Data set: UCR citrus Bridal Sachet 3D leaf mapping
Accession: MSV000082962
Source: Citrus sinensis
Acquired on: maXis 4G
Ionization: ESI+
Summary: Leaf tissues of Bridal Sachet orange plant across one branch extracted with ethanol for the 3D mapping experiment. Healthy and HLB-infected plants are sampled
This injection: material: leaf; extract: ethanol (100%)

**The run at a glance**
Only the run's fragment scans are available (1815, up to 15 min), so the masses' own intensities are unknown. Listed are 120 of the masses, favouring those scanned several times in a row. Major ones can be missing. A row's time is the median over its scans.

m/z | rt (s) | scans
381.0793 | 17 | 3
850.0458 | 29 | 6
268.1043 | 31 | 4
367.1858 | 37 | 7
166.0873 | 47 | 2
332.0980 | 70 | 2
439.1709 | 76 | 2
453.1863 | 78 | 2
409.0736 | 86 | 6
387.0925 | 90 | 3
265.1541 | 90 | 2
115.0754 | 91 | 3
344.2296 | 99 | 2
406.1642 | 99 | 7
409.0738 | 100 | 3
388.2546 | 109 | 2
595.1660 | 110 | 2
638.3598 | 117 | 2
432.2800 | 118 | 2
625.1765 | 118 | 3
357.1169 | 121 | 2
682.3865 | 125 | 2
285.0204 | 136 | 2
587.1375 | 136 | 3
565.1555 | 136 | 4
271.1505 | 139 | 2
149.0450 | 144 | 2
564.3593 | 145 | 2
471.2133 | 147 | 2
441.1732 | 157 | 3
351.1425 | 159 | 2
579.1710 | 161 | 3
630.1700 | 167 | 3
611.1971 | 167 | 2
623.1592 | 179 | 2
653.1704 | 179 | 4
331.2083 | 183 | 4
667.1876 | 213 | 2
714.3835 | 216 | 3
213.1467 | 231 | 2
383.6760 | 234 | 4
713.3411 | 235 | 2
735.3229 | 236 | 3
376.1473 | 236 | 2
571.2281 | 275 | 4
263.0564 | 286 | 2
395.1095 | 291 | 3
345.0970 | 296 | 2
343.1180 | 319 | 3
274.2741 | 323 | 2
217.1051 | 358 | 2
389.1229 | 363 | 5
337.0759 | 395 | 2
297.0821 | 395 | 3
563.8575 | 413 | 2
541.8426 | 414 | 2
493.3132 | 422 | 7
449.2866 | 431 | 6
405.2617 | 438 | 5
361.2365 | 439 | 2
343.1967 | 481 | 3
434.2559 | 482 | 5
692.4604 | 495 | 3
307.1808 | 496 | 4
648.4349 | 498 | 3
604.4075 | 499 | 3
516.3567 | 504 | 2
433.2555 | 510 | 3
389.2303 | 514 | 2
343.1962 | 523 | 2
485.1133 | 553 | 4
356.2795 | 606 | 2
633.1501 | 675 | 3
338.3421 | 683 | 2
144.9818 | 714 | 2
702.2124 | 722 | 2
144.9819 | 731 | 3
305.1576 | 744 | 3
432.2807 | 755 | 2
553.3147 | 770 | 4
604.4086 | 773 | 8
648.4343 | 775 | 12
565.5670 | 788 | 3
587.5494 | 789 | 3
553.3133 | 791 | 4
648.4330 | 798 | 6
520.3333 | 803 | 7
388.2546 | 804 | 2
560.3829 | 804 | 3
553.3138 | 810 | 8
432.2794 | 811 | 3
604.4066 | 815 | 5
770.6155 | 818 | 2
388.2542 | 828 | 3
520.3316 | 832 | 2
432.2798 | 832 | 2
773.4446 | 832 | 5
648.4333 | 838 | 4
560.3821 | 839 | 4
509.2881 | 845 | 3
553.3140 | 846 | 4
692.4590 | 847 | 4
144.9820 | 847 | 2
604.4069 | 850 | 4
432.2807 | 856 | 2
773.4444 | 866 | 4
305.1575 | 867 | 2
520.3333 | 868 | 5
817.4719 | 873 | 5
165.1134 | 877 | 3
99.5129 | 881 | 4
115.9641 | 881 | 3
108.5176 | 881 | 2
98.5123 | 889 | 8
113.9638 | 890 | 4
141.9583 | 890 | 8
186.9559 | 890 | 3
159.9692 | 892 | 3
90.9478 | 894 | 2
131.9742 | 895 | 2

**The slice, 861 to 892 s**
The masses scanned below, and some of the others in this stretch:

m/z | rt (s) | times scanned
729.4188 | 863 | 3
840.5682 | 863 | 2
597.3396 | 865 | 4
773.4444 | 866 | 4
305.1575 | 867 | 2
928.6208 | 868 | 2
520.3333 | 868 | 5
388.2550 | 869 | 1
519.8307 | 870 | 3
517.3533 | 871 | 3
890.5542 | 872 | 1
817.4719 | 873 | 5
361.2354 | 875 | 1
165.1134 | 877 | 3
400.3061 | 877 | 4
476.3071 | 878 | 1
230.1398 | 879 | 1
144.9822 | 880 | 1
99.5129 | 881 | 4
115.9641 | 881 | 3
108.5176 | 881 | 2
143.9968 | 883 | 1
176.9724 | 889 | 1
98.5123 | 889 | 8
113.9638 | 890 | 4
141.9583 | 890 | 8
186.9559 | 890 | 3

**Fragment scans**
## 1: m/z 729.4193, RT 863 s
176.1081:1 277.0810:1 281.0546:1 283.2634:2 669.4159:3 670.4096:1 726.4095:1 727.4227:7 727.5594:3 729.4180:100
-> The ion is C36H66KO12+. Another ion of the same compound would help confirm this.

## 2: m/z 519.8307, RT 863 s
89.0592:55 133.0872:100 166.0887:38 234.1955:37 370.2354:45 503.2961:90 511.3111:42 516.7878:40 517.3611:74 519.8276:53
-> By mass alone: 89.0592 C4H9O2+.

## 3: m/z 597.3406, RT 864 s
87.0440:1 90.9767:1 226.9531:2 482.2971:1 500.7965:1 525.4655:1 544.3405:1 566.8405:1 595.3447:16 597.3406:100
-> The ion is C30H54KO9+. Another ion of the same compound would help confirm this.

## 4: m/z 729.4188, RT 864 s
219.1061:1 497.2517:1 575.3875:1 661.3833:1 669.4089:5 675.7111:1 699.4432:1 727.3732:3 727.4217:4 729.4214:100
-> The ion is C36H66KO12+. Another ion of the same compound would help confirm this.

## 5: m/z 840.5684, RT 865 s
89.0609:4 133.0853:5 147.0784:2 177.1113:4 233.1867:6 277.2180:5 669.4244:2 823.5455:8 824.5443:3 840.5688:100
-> The ion is C42H82NO15+. A better scan would help confirm this. Confidence 0.92.
Peaks:
- 89.0609: C4H9O2+
- 147.0784: C10H11O+
- 177.1113: C8H17O4+
- 823.5455: C42H79O15+ loss of NH3
- 840.5688: C42H82NO15+ precursor

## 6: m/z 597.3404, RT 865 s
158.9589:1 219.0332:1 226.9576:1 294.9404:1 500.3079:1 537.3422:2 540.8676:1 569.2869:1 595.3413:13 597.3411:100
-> The ion is C30H54KO9+. Another ion of the same compound would help confirm this.

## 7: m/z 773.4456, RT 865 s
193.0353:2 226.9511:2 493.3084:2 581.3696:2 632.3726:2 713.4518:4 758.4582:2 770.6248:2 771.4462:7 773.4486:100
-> Ion formula probably C41H66NaO12+. A better scan would help confirm this.

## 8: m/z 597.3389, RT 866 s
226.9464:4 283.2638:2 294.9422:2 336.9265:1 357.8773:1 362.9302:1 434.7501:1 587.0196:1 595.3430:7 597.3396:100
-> The ion is C30H54KO9+. Another ion of the same compound would help confirm this.

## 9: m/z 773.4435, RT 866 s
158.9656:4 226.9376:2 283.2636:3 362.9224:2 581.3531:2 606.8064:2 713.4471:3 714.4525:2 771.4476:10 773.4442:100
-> Ion formula probably C41H66NaO12+. A better scan would help confirm this.

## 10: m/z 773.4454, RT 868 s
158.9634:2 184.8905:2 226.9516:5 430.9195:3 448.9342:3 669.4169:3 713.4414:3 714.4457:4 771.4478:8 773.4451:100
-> Ion formula probably C41H66NaO12+. A better scan would help confirm this.

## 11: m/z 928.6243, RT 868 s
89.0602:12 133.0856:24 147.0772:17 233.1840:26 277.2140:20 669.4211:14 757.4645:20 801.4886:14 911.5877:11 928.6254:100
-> By mass alone: 89.0602 C4H9O2+.

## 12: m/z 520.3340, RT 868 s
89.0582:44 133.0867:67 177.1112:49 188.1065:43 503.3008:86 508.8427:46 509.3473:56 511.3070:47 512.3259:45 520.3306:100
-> Ion formula probably C22H50NO12+. Confidence 0.75.
Peaks:
- 89.0582: C4H9O2+
- 177.1112: C8H17O4+
- 188.1065: C12H14NO+
- 503.3008: C22H47O12+ loss of NH3
- 520.3306: C22H50NO12+ precursor

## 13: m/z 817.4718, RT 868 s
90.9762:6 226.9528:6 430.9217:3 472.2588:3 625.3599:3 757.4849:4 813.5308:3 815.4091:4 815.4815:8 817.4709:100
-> Ion formula probably C40H74KO14+. Another ion of the same compound would help confirm this.

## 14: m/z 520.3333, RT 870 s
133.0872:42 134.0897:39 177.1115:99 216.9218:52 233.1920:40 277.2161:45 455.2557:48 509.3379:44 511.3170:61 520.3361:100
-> Ion formula probably C22H50NO12+. A better scan would help confirm this. Much of the strong signal is not assigned to this ion.

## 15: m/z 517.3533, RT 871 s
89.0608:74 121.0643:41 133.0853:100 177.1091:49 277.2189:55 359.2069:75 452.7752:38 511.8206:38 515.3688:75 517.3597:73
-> Ion formula probably C28H51O8+. The selected precursor is its M+2 isotope peak.

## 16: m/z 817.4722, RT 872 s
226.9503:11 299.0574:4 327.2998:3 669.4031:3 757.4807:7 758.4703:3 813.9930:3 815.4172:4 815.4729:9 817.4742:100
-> The ion is C40H74KO14+. Another ion of the same compound would help confirm this.

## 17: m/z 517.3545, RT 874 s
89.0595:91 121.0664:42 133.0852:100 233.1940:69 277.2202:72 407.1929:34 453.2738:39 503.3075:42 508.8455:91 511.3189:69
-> Ion formula probably C28H51O8+. The selected precursor is its M+2 isotope peak.

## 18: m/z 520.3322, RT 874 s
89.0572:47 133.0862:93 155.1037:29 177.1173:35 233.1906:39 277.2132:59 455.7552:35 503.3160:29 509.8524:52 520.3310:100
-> Ion formula probably C22H50NO12+.

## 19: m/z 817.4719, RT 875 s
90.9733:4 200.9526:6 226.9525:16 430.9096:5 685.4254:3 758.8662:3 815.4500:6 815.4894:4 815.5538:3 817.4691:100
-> The ion is C40H74KO14+. Another ion of the same compound would help confirm this.

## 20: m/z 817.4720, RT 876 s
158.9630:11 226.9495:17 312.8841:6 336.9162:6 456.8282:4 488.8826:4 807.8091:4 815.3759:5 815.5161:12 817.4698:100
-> The ion is C40H74KO14+. Another ion of the same compound would help confirm this.

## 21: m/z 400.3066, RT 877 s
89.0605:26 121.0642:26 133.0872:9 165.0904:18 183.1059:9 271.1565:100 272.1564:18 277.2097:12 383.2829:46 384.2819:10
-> The ion is C22H42NO5+. A better scan would help confirm this.

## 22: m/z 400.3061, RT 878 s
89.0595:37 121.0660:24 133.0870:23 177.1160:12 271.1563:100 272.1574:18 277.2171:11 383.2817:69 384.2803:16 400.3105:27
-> The ion is C22H42NO5+. A better scan would help confirm this.

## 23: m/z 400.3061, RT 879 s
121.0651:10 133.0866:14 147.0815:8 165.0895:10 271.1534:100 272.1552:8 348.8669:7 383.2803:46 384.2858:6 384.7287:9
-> Tentatively Triton X-45(n=4), CC(C)(C)CC(C)(C)c1ccc(OCCOCCOCCOCCO)cc1 (C22H38O5, [M+NH4]+). Confidence 0.63. Likely class: Benzene and substituted derivatives.
Structure candidates for C22H38O5 [M+NH4]+, most likely first:
- Triton X-45(n=4), CC(C)(C)CC(C)(C)c1ccc(OCCOCCOCCOCCO)cc1, p=0.63
- CCCCCC(C)(C)c1ccc(OCCOCCOCCOCCO)cc1, p=0.03
- none of these, p=0.34
Peaks:
- 121.0651: C8H9O+
- 165.0895: C10H13O2+
- 271.1534: C14H23O5+
- 383.2803: C22H39O5+ loss of NH3

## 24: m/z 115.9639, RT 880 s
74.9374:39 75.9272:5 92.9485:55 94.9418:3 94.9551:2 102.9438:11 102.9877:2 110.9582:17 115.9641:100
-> Reads as inorganic or metal-containing ion. Confidence 0.80.

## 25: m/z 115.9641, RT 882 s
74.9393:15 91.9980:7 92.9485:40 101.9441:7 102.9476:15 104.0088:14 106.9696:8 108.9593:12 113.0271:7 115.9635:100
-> Reads as inorganic or metal-containing ion. A better scan would help confirm this. Confidence 0.75.

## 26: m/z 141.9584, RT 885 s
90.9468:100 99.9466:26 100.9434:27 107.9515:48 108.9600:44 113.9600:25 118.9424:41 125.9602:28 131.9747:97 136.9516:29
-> Reads as inorganic or metal-containing ion. A better scan would help confirm this. Confidence 0.78.

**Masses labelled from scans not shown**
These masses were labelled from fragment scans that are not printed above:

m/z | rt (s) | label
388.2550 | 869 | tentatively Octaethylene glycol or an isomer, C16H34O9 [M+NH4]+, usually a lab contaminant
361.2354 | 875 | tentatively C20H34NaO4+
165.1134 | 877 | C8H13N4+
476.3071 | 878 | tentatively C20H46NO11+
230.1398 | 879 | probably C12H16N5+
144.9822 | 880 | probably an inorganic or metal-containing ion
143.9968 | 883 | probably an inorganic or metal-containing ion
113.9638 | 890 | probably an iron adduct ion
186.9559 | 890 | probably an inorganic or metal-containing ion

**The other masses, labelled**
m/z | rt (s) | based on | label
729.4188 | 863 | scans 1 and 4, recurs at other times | probably C36H66KO12+ (perhaps background, or a peak's tail)
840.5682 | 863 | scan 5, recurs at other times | probably C42H82NO15+ (perhaps background, or a peak's tail)
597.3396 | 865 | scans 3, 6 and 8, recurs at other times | probably C30H54KO9+ (perhaps background, or a peak's tail)
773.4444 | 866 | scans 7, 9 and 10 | tentatively C41H66NaO12+
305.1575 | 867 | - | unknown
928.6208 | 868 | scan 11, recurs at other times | unknown (perhaps background, or a peak's tail)
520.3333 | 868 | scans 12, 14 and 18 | tentatively C22H50NO12+
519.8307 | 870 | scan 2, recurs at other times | unknown (perhaps background, or a peak's tail)
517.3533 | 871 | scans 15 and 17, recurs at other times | perhaps an isotope peak of C28H51O8+ (perhaps background, or a peak's tail)
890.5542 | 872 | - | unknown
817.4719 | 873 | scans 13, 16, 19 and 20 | tentatively C40H74KO14+
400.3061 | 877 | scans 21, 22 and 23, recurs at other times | tentatively Triton X-45(n=4), C22H38O5 [M+NH4]+, usually a lab contaminant (perhaps background, or a peak's tail)
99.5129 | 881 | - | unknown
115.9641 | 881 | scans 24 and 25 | probably an inorganic or metal-containing ion
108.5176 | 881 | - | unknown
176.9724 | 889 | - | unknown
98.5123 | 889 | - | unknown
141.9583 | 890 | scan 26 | probably an inorganic or metal-containing ion